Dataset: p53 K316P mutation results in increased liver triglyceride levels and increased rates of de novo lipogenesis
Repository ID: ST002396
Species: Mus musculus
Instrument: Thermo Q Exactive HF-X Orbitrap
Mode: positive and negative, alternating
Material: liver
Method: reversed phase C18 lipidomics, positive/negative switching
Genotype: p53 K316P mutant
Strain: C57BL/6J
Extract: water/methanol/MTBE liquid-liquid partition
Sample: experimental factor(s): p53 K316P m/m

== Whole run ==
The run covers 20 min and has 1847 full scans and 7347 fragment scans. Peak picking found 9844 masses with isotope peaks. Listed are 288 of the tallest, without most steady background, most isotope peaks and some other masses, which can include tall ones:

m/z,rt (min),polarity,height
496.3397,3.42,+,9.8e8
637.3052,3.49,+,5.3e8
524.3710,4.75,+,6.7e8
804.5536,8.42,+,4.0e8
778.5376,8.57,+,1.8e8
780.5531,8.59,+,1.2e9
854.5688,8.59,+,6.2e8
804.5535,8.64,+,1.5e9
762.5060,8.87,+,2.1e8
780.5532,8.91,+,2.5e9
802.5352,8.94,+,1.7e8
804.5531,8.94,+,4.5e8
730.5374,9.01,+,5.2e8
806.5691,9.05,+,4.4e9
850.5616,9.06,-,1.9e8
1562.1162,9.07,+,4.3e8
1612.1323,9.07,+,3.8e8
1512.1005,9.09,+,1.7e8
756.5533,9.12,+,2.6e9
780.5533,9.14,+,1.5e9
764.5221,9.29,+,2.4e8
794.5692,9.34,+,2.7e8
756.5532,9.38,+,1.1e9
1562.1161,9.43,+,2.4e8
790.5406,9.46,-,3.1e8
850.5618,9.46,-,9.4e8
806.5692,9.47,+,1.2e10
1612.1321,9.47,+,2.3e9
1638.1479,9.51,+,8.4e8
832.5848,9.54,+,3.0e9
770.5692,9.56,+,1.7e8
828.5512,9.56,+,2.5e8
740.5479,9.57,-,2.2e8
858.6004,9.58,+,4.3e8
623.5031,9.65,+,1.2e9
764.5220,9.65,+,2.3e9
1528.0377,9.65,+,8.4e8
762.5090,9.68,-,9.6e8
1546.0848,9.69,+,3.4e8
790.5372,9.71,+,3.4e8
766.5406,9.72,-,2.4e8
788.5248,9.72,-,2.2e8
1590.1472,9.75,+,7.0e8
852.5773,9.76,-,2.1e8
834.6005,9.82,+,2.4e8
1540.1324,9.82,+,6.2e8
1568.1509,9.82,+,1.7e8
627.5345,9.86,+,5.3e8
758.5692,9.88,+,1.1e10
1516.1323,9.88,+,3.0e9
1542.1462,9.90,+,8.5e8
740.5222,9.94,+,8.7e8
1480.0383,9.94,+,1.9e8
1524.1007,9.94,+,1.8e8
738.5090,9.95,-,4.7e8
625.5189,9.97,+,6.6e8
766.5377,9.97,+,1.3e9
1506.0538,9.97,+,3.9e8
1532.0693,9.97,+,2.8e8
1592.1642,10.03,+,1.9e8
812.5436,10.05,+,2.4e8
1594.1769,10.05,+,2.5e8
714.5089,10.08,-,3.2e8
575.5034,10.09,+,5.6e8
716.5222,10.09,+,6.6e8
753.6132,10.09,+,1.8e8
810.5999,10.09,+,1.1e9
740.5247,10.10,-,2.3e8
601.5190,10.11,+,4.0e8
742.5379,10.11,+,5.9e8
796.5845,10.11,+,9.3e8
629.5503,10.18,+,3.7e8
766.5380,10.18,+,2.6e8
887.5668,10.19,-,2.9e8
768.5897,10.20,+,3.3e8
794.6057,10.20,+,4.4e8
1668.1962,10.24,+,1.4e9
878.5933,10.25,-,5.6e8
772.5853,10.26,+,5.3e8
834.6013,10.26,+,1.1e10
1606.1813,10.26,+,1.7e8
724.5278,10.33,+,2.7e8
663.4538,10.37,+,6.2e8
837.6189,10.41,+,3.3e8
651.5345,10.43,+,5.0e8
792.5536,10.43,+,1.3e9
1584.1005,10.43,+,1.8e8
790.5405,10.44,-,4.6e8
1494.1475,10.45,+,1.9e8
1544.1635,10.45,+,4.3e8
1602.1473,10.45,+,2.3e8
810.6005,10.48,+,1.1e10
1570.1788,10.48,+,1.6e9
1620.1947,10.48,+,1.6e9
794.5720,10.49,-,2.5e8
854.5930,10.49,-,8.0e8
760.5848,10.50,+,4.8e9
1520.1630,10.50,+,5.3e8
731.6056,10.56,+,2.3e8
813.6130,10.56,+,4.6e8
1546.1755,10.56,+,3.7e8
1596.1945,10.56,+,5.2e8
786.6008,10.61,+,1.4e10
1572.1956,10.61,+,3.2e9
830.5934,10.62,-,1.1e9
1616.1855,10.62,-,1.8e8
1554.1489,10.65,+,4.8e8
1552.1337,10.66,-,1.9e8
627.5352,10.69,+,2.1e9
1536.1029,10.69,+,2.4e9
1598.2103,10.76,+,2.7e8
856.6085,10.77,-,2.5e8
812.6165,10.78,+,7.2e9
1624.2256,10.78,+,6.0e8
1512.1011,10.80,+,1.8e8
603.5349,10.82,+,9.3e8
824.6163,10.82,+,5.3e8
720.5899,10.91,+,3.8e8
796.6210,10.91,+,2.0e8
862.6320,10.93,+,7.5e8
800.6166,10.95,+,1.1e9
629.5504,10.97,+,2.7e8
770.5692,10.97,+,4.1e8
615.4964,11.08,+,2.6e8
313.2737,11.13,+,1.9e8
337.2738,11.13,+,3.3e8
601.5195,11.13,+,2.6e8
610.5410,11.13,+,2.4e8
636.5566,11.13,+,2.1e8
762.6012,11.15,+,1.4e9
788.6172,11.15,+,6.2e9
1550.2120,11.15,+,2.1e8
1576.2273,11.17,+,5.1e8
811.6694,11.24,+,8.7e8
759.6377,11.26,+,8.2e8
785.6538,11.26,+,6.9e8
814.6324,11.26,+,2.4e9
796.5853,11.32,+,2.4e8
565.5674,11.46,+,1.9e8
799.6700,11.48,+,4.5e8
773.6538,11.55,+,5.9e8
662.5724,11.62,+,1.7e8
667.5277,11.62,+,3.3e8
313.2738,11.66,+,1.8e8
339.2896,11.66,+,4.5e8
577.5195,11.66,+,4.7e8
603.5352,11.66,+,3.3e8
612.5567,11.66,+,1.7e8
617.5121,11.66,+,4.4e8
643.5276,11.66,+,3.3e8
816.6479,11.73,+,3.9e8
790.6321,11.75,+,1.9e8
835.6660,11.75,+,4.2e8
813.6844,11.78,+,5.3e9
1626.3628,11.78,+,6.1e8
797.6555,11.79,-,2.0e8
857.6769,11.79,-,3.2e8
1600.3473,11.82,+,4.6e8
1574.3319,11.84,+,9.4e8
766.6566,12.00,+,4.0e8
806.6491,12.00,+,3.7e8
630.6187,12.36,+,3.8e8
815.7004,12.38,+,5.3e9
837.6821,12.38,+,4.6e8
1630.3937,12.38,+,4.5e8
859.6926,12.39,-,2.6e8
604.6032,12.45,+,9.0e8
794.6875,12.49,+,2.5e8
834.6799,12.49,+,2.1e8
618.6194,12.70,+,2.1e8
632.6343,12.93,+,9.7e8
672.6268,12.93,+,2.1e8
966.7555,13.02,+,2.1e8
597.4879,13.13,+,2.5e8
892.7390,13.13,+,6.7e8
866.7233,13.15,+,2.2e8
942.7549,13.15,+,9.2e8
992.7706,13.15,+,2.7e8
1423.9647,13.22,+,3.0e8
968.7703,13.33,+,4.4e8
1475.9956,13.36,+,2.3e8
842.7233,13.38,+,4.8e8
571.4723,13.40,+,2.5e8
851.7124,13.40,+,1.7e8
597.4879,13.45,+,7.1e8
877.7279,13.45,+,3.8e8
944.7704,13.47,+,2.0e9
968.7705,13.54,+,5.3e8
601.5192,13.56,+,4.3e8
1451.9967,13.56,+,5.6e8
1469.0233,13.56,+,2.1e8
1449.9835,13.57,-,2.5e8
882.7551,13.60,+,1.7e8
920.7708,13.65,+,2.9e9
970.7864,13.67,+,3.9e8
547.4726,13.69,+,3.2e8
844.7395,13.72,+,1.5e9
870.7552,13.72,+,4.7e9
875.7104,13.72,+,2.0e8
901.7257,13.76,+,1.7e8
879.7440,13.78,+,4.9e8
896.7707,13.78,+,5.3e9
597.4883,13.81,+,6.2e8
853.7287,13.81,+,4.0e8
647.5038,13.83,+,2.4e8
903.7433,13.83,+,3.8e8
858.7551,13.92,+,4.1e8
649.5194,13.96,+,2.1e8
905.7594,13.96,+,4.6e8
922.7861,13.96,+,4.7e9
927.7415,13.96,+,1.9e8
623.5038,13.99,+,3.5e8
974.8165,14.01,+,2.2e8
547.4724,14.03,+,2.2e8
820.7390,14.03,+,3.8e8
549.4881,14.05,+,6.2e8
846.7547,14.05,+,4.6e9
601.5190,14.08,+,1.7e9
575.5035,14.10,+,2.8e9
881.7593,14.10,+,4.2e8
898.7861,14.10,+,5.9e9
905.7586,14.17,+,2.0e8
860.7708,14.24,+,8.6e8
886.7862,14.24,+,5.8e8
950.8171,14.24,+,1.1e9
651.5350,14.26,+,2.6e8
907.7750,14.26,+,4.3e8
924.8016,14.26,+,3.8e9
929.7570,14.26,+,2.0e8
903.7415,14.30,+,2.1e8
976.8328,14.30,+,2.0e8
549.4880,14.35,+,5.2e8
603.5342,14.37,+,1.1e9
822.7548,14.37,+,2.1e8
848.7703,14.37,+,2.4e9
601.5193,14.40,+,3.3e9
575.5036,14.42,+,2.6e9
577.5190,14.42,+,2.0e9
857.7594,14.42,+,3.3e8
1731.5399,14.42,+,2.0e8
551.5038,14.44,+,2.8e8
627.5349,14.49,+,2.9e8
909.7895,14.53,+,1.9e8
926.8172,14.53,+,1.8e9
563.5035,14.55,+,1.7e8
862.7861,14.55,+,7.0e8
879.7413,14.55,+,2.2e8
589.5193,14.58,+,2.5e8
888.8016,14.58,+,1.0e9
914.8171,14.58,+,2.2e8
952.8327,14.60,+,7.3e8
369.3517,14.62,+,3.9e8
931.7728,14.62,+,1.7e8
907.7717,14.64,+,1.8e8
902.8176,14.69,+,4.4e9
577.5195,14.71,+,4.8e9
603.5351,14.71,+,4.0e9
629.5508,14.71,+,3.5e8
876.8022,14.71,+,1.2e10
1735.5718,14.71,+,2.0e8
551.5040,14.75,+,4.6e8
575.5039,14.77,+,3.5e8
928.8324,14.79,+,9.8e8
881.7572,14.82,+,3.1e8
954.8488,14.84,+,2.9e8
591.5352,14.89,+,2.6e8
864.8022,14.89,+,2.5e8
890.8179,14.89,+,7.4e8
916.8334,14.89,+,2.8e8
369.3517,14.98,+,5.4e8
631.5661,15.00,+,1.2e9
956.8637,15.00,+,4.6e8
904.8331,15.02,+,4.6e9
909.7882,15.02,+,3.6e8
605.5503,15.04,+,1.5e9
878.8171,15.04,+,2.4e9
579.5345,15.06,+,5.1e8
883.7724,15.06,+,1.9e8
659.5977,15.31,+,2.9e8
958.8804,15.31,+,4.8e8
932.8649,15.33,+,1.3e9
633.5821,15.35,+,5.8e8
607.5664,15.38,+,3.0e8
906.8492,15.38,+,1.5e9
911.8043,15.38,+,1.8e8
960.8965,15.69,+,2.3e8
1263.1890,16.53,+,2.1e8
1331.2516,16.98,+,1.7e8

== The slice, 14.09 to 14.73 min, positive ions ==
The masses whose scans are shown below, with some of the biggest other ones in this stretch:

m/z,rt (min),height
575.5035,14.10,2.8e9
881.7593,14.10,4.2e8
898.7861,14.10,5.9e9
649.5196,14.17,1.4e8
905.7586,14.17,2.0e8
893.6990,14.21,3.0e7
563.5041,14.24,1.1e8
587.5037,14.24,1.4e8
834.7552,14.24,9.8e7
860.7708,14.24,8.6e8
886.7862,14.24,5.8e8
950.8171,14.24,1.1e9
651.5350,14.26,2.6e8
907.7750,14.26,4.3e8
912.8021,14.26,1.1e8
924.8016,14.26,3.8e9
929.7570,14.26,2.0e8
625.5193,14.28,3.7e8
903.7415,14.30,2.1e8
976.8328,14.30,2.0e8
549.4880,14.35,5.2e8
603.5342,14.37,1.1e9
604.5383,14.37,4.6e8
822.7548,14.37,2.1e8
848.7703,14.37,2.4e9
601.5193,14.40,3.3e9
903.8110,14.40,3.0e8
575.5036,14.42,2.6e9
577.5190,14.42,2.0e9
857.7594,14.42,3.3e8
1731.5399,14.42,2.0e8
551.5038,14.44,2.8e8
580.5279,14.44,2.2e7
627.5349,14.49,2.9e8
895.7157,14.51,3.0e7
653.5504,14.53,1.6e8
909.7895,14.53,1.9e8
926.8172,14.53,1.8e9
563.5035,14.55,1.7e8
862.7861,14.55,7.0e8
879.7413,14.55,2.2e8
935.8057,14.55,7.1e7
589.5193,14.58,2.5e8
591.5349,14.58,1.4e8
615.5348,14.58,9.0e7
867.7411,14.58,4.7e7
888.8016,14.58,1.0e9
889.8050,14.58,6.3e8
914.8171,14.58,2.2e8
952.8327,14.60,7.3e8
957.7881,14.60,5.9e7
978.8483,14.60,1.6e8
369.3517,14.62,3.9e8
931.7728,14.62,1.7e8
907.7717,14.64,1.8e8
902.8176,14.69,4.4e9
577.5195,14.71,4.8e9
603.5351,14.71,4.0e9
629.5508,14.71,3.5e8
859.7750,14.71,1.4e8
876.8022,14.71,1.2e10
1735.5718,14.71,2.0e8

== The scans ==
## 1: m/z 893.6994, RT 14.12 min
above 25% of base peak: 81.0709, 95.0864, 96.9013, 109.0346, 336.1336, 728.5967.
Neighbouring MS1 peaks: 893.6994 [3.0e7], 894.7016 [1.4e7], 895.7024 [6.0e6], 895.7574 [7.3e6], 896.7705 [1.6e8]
Tentative composition C55H98KO6+.
Assigned peaks:
  81.0709 C6H9+
  95.0864 C7H11+
  336.1336 C16H25KO5+•
  728.5967 C46H80O6+•

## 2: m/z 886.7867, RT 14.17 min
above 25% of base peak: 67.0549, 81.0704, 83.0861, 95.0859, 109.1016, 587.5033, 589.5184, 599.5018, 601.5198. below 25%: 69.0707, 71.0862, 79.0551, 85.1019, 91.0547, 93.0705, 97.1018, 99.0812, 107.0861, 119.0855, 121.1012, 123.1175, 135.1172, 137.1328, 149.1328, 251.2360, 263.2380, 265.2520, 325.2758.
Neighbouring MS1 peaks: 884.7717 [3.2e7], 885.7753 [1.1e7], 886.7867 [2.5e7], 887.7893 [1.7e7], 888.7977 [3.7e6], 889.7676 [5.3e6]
[M+NH4]+ of TG 53:4, C56H100O6 (rule-based lipid annotation).
Assigned peaks:
  67.0549 C5H7+
  69.0707 C5H9+
  71.0862 C5H11+
  79.0551 C6H7+
  81.0704 C6H9+
  83.0861 C6H11+
  85.1019 C6H13+
  91.0547 C7H7+
  93.0705 C7H9+
  95.0859 C7H11+
  97.1018 C7H13+
  99.0812 C6H11O+
  107.0861 C8H11+
  109.1016 C8H13+
  119.0855 C9H11+
  121.1012 C9H13+
  123.1175 C9H15+
  135.1172 C10H15+
  137.1328 C10H17+
  149.1328 C11H17+
  263.2380 C18H31O+
  325.2758 C20H37O3+
  587.5033 C38H67O4+
  601.5198 C39H69O4+

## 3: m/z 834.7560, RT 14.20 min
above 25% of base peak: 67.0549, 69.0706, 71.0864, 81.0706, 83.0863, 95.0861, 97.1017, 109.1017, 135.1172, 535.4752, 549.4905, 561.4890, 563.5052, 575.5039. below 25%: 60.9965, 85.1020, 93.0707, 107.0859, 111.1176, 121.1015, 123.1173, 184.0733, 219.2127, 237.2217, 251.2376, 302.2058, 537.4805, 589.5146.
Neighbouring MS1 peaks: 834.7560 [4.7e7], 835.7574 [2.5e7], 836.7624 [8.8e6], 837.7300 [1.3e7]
Level 3: TG 49:2 | C52H96O6 | [M+NH4]+.
Assigned peaks:
  67.0549 C5H7+
  69.0706 C5H9+
  71.0864 C5H11+
  81.0706 C6H9+
  83.0863 C6H11+
  85.1020 C6H13+
  93.0707 C7H9+
  95.0861 C7H11+
  97.1017 C7H13+
  107.0859 C8H11+
  109.1017 C8H13+
  111.1176 C8H15+
  121.1015 C9H13+
  123.1173 C9H15+
  135.1172 C10H15+
  237.2217 C16H29O+
  251.2376 C17H31O+
  535.4752 C34H63O4+
  549.4905 C35H65O4+
  561.4890 C36H65O4+
  563.5052 C36H67O4+
  575.5039 C37H67O4+

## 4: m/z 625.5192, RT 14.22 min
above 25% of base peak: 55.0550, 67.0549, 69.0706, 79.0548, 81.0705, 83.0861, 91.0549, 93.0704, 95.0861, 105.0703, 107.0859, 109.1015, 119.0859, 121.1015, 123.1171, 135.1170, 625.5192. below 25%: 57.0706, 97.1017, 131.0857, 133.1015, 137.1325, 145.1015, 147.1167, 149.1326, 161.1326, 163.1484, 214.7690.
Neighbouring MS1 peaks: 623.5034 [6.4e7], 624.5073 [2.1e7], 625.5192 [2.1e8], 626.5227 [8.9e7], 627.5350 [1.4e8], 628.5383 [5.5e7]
Likely formula C41H70O5 ([M+H-H2O]+, ion C41H69O4+). Estimated probability 0.86. Class: Glycerolipids.
Assigned peaks:
  55.0550 C4H7+
  57.0706 C4H9+
  67.0549 C5H7+
  69.0706 C5H9+
  79.0548 C6H7+
  81.0705 C6H9+
  83.0861 C6H11+
  91.0549 C7H7+
  93.0704 C7H9+
  95.0861 C7H11+
  97.1017 C7H13+
  105.0703 C8H9+
  107.0859 C8H11+
  109.1015 C8H13+
  119.0859 C9H11+
  121.1015 C9H13+
  123.1171 C9H15+
  131.0857 C10H11+
  133.1015 C10H13+
  135.1170 C10H15+
  137.1325 C10H17+
  145.1015 C11H13+
  147.1167 C11H15+
  149.1326 C11H17+
  161.1326 C12H17+
  163.1484 C12H19+
  625.5192 C41H69O4+ precursor

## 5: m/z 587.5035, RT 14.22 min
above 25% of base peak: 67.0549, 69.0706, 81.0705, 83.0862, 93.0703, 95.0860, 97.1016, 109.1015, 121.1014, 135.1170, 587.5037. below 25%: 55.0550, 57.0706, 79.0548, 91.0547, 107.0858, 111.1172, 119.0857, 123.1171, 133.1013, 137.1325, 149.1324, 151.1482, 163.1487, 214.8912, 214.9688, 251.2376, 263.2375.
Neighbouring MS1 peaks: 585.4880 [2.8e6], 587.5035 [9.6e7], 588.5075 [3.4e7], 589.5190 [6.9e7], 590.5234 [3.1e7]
Elutes with scan 2, which has this ion among its fragments, so it may be a piece broken off in the ion source. Going by this scan only: The ion is C38H67O4+. Estimated probability 0.97. Class: Glycerolipids.
Assigned peaks:
  55.0550 C4H7+
  57.0706 C4H9+
  67.0549 C5H7+
  69.0706 C5H9+
  79.0548 C6H7+
  81.0705 C6H9+
  83.0862 C6H11+
  91.0547 C7H7+
  93.0703 C7H9+
  95.0860 C7H11+
  97.1016 C7H13+
  107.0858 C8H11+
  109.1015 C8H13+
  111.1172 C8H15+
  119.0857 C9H11+
  121.1014 C9H13+
  123.1171 C9H15+
  133.1013 C10H13+
  135.1170 C10H15+
  137.1325 C10H17+
  149.1324 C11H17+
  151.1482 C11H19+
  163.1487 C12H19+
  251.2376 C17H31O+
  263.2375 C18H31O+
  587.5037 C38H67O4+ precursor

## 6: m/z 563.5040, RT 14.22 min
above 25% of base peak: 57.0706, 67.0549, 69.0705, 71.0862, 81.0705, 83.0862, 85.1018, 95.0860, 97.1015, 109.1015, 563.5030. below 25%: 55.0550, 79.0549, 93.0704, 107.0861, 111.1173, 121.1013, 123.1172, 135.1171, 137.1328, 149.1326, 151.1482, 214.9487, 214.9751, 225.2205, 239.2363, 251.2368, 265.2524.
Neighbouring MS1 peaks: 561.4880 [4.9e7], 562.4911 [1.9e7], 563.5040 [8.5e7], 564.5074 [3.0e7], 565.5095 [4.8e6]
Appears at about the same time as scan 3, which has this ion among its fragments, so it may be a piece formed before the scan. Without that clue: The ion is C36H67O4+. Estimated probability 0.99. Class: Glycerolipids.
Assigned peaks:
  55.0550 C4H7+
  57.0706 C4H9+
  67.0549 C5H7+
  69.0705 C5H9+
  71.0862 C5H11+
  79.0549 C6H7+
  81.0705 C6H9+
  83.0862 C6H11+
  85.1018 C6H13+
  93.0704 C7H9+
  95.0860 C7H11+
  97.1015 C7H13+
  107.0861 C8H11+
  109.1015 C8H13+
  111.1173 C8H15+
  121.1013 C9H13+
  123.1172 C9H15+
  135.1171 C10H15+
  137.1328 C10H17+
  149.1326 C11H17+
  151.1482 C11H19+
  251.2368 C17H31O+
  265.2524 C18H33O+
  563.5030 C36H67O4+ precursor

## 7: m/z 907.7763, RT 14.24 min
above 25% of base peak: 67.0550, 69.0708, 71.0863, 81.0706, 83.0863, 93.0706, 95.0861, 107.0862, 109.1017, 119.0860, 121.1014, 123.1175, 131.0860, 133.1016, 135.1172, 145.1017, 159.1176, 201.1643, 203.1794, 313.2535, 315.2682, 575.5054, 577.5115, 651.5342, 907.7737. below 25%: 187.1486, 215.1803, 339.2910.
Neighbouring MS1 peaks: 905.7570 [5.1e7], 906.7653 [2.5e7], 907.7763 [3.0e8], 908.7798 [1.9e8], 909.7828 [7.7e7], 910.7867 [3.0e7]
Likely formula C59H102O6 ([M+H]+, ion C59H103O6+). Estimated probability 0.89. Class: Glycerolipids.
Assigned peaks:
  67.0550 C5H7+
  69.0708 C5H9+
  71.0863 C5H11+
  81.0706 C6H9+
  83.0863 C6H11+
  93.0706 C7H9+
  95.0861 C7H11+
  107.0862 C8H11+
  109.1017 C8H13+
  119.0860 C9H11+
  121.1014 C9H13+
  123.1175 C9H15+
  131.0860 C10H11+
  133.1016 C10H13+
  135.1172 C10H15+
  145.1017 C11H13+
  159.1176 C12H15+
  187.1486 C14H19+
  201.1643 C15H21+
  203.1794 C15H23+
  215.1803 C16H23+
  313.2535 C22H33O+
  315.2682 C22H35O+
  339.2910 C21H39O3+
  575.5054 C37H67O4+
  907.7737 C59H103O6+ precursor

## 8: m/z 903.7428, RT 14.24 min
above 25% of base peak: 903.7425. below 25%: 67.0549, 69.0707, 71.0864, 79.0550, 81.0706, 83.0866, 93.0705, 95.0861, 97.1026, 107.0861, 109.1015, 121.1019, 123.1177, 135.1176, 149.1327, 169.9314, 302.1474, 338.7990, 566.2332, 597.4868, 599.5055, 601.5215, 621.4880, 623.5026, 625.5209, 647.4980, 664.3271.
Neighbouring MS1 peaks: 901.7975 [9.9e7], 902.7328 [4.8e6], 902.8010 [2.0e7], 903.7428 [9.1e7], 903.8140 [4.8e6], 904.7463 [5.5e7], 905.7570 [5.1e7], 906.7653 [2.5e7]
Likely formula C57H100O6 ([M+Na]+, ion C57H100NaO6+). Estimated probability 0.94. Class: Glycerolipids.
Assigned peaks:
  67.0549 C5H7+
  69.0707 C5H9+
  71.0864 C5H11+
  79.0550 C6H7+
  81.0706 C6H9+
  83.0866 C6H11+
  93.0705 C7H9+
  95.0861 C7H11+
  107.0861 C8H11+
  109.1015 C8H13+
  121.1019 C9H13+
  123.1177 C9H15+
  135.1176 C10H15+
  149.1327 C11H17+
  597.4868 C37H66NaO4+
  601.5215 C39H69O4+
  623.5026 C39H68NaO4+
  903.7425 C57H100NaO6+ precursor

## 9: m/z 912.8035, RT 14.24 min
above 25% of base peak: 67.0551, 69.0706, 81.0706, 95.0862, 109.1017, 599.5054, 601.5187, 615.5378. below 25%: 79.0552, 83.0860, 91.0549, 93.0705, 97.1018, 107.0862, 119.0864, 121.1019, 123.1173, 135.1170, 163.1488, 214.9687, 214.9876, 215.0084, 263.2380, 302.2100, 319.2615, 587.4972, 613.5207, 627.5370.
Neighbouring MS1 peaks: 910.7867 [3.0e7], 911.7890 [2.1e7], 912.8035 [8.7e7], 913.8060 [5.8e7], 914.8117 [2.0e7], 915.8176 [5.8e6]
Level 3: TG 55:5 | C58H102O6 | [M+NH4]+.
Assigned peaks:
  67.0551 C5H7+
  69.0706 C5H9+
  79.0552 C6H7+
  81.0706 C6H9+
  83.0860 C6H11+
  91.0549 C7H7+
  93.0705 C7H9+
  95.0862 C7H11+
  97.1018 C7H13+
  107.0862 C8H11+
  109.1017 C8H13+
  119.0864 C9H11+
  121.1019 C9H13+
  123.1173 C9H15+
  135.1170 C10H15+
  163.1488 C12H19+
  263.2380 C18H31O+
  599.5054 C39H67O4+
  601.5187 C39H69O4+
  613.5207 C40H69O4+
  615.5378 C40H71O4+
  627.5370 C41H71O4+

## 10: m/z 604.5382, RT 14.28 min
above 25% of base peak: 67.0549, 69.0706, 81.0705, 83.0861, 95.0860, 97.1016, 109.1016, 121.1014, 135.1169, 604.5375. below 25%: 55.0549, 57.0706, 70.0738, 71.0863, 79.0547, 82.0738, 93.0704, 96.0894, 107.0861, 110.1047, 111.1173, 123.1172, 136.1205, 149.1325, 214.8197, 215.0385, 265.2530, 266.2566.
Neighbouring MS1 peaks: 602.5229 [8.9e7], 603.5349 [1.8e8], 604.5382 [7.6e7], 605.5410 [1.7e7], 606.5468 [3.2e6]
Tentative composition C39H71O4+.

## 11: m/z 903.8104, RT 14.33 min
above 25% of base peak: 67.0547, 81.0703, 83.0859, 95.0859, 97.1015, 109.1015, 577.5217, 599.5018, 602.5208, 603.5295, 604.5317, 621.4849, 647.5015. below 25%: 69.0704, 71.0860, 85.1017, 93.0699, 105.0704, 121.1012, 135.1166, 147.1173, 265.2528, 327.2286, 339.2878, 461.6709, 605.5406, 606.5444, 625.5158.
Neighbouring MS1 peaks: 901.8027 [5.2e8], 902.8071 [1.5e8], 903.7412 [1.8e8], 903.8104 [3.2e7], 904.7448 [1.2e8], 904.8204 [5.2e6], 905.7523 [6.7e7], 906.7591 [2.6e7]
The ion is C56H107N2O6+. This ion alone may not settle the call. Estimated probability 0.98. The spectrum may be mixed.
Assigned peaks:
  67.0547 C5H7+
  69.0704 C5H9+
  71.0860 C5H11+
  81.0703 C6H9+
  83.0859 C6H11+
  85.1017 C6H13+
  93.0699 C7H9+
  95.0859 C7H11+
  97.1015 C7H13+
  105.0704 C8H9+
  109.1015 C8H13+
  121.1012 C9H13+
  135.1166 C10H15+
  147.1173 C11H15+
  265.2528 C18H33O+
  327.2286 C17H31N2O4+
  577.5217 C37H69O4+
  599.5018 C34H67N2O6+
  604.5317 C38H70NO4+
  605.5406 C38H71NO4+•
  621.4849 C36H65N2O6+
  625.5158 C36H69N2O6+

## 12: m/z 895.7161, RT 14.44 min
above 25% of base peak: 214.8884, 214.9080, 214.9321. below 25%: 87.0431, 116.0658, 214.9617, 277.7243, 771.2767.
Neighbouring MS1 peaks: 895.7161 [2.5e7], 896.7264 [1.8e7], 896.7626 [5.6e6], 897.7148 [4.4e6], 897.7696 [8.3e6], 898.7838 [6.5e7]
Tentative composition C55H100KO6+. This ion alone may not settle the call. Much of the strong signal is not assigned to this ion.

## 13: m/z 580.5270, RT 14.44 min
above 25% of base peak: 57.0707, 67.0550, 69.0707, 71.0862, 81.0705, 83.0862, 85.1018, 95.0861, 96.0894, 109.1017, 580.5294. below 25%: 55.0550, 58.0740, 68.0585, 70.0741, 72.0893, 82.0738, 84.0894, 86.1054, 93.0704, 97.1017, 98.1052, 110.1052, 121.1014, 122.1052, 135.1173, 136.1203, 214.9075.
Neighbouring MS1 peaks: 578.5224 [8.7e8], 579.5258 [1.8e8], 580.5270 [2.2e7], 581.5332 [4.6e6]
Small ions: 135.1173 C10H15+, 121.1014 C9H13+, 109.1017 C8H13+, 97.1017 C7H13+, 95.0861 C7H11+, 93.0704 C7H9+, 85.1018 C6H13+, 83.0862 C6H11+, 81.0705 C6H9+, 71.0862 C5H11+, 69.0707 C5H9+, 67.0550 C5H7+, 57.0707 C4H9+, 55.0550 C4H7+.

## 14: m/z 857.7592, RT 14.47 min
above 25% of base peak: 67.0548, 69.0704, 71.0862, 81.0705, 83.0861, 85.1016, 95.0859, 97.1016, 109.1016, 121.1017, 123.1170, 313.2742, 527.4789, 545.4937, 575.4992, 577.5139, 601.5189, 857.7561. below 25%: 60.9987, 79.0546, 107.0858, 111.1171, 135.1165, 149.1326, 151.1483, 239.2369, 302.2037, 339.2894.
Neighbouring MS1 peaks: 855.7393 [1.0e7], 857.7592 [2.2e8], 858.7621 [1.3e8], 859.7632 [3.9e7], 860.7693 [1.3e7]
Small ions: 151.1483 C11H19+, 149.1326 C11H17+, 123.1170 C9H15+, 121.1017 C9H13+, 111.1171 C8H15+, 109.1016 C8H13+, 107.0858 C8H11+, 97.1016 C7H13+, 95.0859 C7H11+, 85.1016 C6H13+, 83.0861 C6H11+, 81.0705 C6H9+, 79.0546 C6H7+, 71.0862 C5H11+, 69.0704 C5H9+, 67.0548 C5H7+.

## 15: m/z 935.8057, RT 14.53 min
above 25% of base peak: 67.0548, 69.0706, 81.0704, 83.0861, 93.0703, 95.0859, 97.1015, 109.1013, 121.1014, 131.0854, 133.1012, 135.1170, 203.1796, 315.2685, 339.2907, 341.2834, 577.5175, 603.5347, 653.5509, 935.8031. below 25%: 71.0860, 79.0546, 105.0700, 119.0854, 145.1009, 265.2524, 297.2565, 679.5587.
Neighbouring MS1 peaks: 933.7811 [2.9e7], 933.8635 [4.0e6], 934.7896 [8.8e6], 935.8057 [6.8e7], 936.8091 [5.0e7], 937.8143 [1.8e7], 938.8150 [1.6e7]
Small ions: 135.1170 C10H15+, 133.1012 C10H13+, 131.0854 C10H11+, 121.1014 C9H13+, 119.0854 C9H11+, 109.1013 C8H13+, 105.0700 C8H9+, 97.1015 C7H13+, 95.0859 C7H11+, 93.0703 C7H9+, 83.0861 C6H11+, 81.0704 C6H9+, 79.0546 C6H7+, 71.0860 C5H11+, 69.0706 C5H9+, 67.0548 C5H7+.

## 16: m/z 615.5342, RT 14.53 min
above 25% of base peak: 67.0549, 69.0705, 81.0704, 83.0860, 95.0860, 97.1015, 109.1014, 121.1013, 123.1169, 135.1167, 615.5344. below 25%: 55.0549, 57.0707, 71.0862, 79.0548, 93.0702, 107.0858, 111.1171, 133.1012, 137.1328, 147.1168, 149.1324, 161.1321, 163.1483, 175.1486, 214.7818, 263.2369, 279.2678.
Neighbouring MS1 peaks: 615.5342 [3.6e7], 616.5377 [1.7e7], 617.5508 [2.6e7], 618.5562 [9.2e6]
Tentative composition C40H71O4+.
Assigned peaks:
  55.0549 C4H7+
  57.0707 C4H9+
  67.0549 C5H7+
  69.0705 C5H9+
  71.0862 C5H11+
  79.0548 C6H7+
  81.0704 C6H9+
  83.0860 C6H11+
  93.0702 C7H9+
  95.0860 C7H11+
  97.1015 C7H13+
  107.0858 C8H11+
  109.1014 C8H13+
  111.1171 C8H15+
  121.1013 C9H13+
  123.1169 C9H15+
  133.1012 C10H13+
  135.1167 C10H15+
  137.1328 C10H17+
  147.1168 C11H15+
  149.1324 C11H17+
  161.1321 C12H17+
  163.1483 C12H19+
  175.1486 C13H19+
  263.2369 C18H31O+
  615.5344 C40H71O4+ precursor

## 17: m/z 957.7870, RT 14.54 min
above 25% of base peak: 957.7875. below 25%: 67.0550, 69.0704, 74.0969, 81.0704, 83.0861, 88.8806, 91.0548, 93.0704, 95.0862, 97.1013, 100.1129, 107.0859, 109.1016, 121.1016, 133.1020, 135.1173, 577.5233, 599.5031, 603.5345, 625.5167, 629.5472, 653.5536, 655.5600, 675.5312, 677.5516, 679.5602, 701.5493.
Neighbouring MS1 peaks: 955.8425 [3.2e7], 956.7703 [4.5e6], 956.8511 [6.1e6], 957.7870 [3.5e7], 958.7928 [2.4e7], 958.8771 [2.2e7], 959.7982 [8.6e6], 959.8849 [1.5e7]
The ion is C61H106NaO6+. Estimated probability 0.92. Class: Glycerolipids.
Assigned peaks:
  67.0550 C5H7+
  69.0704 C5H9+
  81.0704 C6H9+
  83.0861 C6H11+
  91.0548 C7H7+
  93.0704 C7H9+
  95.0862 C7H11+
  97.1013 C7H13+
  107.0859 C8H11+
  109.1016 C8H13+
  121.1016 C9H13+
  133.1020 C10H13+
  135.1173 C10H15+
  577.5233 C37H69O4+
  625.5167 C39H70NaO4+
  653.5536 C43H73O4+
  701.5493 C45H74NaO4+
  957.7875 C61H106NaO6+ precursor

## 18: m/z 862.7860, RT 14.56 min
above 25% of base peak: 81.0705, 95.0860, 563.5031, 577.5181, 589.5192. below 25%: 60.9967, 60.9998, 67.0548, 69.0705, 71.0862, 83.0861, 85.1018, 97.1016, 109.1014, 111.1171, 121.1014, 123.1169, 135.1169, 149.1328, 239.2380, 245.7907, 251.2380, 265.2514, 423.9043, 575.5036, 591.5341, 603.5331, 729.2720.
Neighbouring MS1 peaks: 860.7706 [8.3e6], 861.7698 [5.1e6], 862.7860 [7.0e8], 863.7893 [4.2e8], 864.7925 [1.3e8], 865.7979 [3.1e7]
Lipid: TG 51:2 (C54H100O6, [M+NH4]+).
Assigned peaks:
  67.0548 C5H7+
  69.0705 C5H9+
  71.0862 C5H11+
  81.0705 C6H9+
  83.0861 C6H11+
  85.1018 C6H13+
  95.0860 C7H11+
  97.1016 C7H13+
  109.1014 C8H13+
  111.1171 C8H15+
  121.1014 C9H13+
  123.1169 C9H15+
  135.1169 C10H15+
  149.1328 C11H17+
  239.2380 C16H31O+
  251.2380 C17H31O+
  563.5031 C36H67O4+
  575.5036 C37H67O4+
  589.5192 C38H69O4+

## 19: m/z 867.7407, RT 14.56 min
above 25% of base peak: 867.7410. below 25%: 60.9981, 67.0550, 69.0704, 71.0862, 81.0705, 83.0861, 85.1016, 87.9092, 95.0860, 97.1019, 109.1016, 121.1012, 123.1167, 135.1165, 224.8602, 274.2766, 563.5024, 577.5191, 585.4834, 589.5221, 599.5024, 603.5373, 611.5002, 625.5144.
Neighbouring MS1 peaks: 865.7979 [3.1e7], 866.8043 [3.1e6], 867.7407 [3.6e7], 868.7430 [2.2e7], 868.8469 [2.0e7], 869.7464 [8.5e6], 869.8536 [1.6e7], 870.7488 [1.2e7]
Comes out with scan 18, and together they fit one molecule, C54H100O6, as [M+NH4]+ there and [M+Na]+ here. The ion is then C54H100NaO6+.
Assigned peaks:
  67.0550 C5H7+
  69.0704 C5H9+
  71.0862 C5H11+
  81.0705 C6H9+
  83.0861 C6H11+
  85.1016 C6H13+
  95.0860 C7H11+
  97.1019 C7H13+
  109.1016 C8H13+
  121.1012 C9H13+
  123.1167 C9H15+
  135.1165 C10H15+
  563.5024 C34H68NaO4+
  589.5221 C38H69O4+
  599.5024 C37H68NaO4+
  603.5373 C39H71O4+
  867.7410 C54H100NaO6+ precursor

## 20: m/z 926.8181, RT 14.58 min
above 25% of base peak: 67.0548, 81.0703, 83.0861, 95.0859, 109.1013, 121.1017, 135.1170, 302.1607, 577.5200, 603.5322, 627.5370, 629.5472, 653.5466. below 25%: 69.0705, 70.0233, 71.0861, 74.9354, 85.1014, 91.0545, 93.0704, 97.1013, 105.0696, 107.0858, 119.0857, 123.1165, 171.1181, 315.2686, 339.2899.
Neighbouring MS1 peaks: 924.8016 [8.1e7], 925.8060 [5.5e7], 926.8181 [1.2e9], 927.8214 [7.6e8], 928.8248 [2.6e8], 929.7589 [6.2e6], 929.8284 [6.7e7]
Tentative composition C59H108NO6+. Estimated probability 0.85. Class: Glycerolipids. This ion alone may not settle the call.
Assigned peaks:
  67.0548 C5H7+
  69.0705 C5H9+
  71.0861 C5H11+
  81.0703 C6H9+
  83.0861 C6H11+
  85.1014 C6H13+
  91.0545 C7H7+
  93.0704 C7H9+
  95.0859 C7H11+
  97.1013 C7H13+
  105.0696 C8H9+
  107.0858 C8H11+
  109.1013 C8H13+
  119.0857 C9H11+
  121.1017 C9H13+
  123.1165 C9H15+
  135.1170 C10H15+
  171.1181 C13H15+
  302.1607 C14H24NO6+
  315.2686 C22H35O+
  339.2899 C21H39O3+
  577.5200 C37H69O4+
  627.5370 C41H71O4+

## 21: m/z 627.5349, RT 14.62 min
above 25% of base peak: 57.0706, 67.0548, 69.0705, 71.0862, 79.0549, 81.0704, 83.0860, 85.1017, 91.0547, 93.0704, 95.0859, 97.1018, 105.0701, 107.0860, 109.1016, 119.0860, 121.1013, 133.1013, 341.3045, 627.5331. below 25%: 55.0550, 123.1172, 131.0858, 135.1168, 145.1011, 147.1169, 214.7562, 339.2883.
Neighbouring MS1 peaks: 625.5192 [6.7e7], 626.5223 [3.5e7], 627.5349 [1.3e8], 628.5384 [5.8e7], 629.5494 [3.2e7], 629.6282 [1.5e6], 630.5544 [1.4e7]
Appears at about the same time as scan 20, which has this ion among its fragments, so it may be a piece formed before the scan. Without that clue: Small ions: 147.1169 C11H15+, 145.1011 C11H13+, 135.1168 C10H15+, 133.1013 C10H13+, 131.0858 C10H11+, 123.1172 C9H15+, 121.1013 C9H13+, 119.0860 C9H11+, 109.1016 C8H13+, 107.0860 C8H11+, 105.0701 C8H9+, 97.1018 C7H13+, 95.0859 C7H11+, 93.0704 C7H9+, 91.0547 C7H7+, 85.1017 C6H13+, 83.0860 C6H11+, 81.0704 C6H9+, 79.0549 C6H7+, 71.0862 C5H11+, 69.0705 C5H9+, 67.0548 C5H7+, 57.0706 C4H9+, 55.0550 C4H7+.

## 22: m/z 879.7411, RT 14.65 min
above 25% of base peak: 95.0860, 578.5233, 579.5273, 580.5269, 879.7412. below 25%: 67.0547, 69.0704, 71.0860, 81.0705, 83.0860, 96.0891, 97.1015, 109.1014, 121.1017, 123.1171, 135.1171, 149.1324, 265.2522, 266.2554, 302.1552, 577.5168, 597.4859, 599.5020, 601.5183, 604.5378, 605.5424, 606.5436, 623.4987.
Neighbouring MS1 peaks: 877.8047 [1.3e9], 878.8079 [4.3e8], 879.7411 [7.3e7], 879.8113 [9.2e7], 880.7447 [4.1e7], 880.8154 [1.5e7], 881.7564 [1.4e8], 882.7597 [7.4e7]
The ion is C55H100NaO6+. Estimated probability 0.95. Class: Glycerolipids. A better scan would help confirm this. The spectrum may be mixed.
Assigned peaks:
  67.0547 C5H7+
  69.0704 C5H9+
  71.0860 C5H11+
  81.0705 C6H9+
  83.0860 C6H11+
  95.0860 C7H11+
  97.1015 C7H13+
  109.1014 C8H13+
  121.1017 C9H13+
  123.1171 C9H15+
  135.1171 C10H15+
  149.1324 C11H17+
  265.2522 C16H34NaO+
  577.5168 C35H70NaO4+
  597.4859 C37H66NaO4+
  599.5020 C37H68NaO4+
  601.5183 C37H70NaO4+
  879.7412 C55H100NaO6+ precursor

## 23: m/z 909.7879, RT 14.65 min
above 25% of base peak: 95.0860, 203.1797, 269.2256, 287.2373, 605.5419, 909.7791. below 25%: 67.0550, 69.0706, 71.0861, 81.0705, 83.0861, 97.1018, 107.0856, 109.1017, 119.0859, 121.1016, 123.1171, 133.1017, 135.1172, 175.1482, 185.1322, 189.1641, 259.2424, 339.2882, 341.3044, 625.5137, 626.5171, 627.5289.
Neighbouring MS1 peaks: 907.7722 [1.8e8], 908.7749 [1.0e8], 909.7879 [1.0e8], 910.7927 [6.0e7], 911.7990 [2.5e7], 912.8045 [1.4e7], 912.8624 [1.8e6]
Small ions: 135.1172 C10H15+, 133.1017 C10H13+, 123.1171 C9H15+, 121.1016 C9H13+, 119.0859 C9H11+, 109.1017 C8H13+, 107.0856 C8H11+, 97.1018 C7H13+, 95.0860 C7H11+, 83.0861 C6H11+, 81.0705 C6H9+, 71.0861 C5H11+, 69.0706 C5H9+, 67.0550 C5H7+.

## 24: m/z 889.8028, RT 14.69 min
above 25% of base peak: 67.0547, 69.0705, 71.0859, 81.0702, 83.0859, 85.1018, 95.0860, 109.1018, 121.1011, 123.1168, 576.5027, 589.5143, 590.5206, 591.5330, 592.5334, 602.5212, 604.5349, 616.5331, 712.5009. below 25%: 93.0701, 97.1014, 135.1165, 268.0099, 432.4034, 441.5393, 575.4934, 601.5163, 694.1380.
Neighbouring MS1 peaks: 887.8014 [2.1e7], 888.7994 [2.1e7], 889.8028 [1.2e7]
The ion is C56H106NO6+. What was isolated is the M+1 isotope of that ion. Estimated probability 0.98.

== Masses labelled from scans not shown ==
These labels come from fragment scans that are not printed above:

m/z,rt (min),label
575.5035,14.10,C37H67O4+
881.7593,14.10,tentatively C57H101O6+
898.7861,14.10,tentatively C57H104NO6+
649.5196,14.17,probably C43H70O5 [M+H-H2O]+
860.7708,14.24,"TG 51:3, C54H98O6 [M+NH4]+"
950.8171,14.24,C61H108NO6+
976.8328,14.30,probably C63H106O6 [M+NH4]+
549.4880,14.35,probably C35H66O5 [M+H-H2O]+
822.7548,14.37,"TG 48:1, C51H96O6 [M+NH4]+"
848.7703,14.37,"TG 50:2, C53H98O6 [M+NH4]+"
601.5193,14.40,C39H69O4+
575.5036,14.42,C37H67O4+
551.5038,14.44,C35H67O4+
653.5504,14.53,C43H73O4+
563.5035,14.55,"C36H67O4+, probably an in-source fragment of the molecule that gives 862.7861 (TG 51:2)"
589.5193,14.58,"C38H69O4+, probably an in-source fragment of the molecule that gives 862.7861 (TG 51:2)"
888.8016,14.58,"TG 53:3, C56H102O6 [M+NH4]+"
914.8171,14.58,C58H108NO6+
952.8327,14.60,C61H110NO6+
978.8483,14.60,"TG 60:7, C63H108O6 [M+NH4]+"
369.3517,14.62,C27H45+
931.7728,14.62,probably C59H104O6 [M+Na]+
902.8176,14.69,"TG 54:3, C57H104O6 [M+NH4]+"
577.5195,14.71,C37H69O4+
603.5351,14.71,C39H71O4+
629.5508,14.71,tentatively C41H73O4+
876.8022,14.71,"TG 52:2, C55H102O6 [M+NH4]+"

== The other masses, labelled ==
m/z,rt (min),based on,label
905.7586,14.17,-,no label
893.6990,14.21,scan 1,tentatively C55H98KO6+
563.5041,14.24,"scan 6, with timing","C36H67O4+, probably an in-source fragment of the molecule that gives 834.7552 (TG 49:2)"
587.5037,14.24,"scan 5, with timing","C38H67O4+, probably an in-source fragment of the molecule that gives 886.7862 (TG 53:4)"
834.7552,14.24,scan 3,"TG 49:2, C52H96O6 [M+NH4]+"
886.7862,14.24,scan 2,"TG 53:4, C56H100O6 [M+NH4]+"
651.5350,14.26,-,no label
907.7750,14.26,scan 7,probably C59H102O6 [M+H]+
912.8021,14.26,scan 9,"TG 55:5, C58H102O6 [M+NH4]+"
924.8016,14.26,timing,probably [M+NH4]+ of the molecule that gives 907.7750 (C59H102O6)
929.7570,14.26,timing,probably [M+Na]+ of the molecule that gives 907.7750 (C59H102O6)
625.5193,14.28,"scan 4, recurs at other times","probably C41H70O5 [M+H-H2O]+ (perhaps background, or a peak's tail)"
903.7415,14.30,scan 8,probably C57H100O6 [M+Na]+
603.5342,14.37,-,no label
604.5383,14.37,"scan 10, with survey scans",probably an isotope peak of 603.5342
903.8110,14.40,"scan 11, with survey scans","probably an isotope peak of 900.8014, and not the ion that its scan alone suggests"
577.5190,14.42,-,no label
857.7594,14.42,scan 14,no label
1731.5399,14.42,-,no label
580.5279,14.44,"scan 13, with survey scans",probably an isotope peak of 577.5190
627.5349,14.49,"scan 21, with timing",probably an in-source fragment of the molecule that gives 926.8172 (tentatively C59H108NO6+)
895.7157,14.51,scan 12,tentatively C55H100KO6+ (the spectrum may be mixed)
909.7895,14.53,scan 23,no label
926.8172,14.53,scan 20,tentatively C59H108NO6+
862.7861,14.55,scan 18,"TG 51:2, C54H100O6 [M+NH4]+"
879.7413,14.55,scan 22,probably C55H100NaO6+ (the spectrum may be mixed)
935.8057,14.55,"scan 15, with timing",probably [M+H]+ of the molecule that gives 952.8327 (C61H106O6)
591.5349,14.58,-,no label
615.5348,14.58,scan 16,tentatively C40H71O4+
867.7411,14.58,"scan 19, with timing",probably [M+Na]+ of the molecule that gives 862.7861 (TG 51:2)
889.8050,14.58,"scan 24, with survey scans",probably an isotope peak of 888.8016
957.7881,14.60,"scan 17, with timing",probably [M+Na]+ of the molecule that gives 952.8327 (C61H106O6)
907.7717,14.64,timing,probably [M+Na]+ of the molecule that gives 902.8176 (TG 54:3)
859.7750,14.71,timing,probably [M+H]+ of the molecule that gives 876.8022 (TG 52:2)
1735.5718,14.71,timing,probably [2M+NH4]+ of the molecule that gives 876.8022 (TG 52:2)

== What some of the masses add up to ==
- At 14.24 min, 2 masses probably come from one molecule, TG 53:4 (C56H100O6): 886.7862 [M+NH4]+ and 587.5037 fragment.
- At 14.24 min, 2 masses probably come from one molecule, TG 49:2 (C52H96O6): 834.7552 [M+NH4]+ and 563.5041 fragment.
- At 14.26 min, 3 masses probably come from one molecule, C59H102O6: 907.7750 [M+H]+, 929.7570 [M+Na]+ and 924.8016 [M+NH4]+.
- At 14.55 min, 4 masses probably come from one molecule, TG 51:2 (C54H100O6): 862.7861 [M+NH4]+, 867.7411 [M+Na]+, 563.5035 fragment and 589.5193 fragment.
- At 14.60 min, 3 masses probably come from one molecule, C61H106O6: 952.8327 [M+NH4]+, 935.8057 [M+H]+ and 957.7881 [M+Na]+.
- At 14.69 min, 2 masses probably come from one molecule, TG 54:3 (C57H104O6): 902.8176 [M+NH4]+ and 907.7717 [M+Na]+.
- At 14.71 min, 3 masses probably come from one molecule, TG 52:2 (C55H102O6): 876.8022 [M+NH4]+, 859.7750 [M+H]+ and 1735.5718 [2M+NH4]+.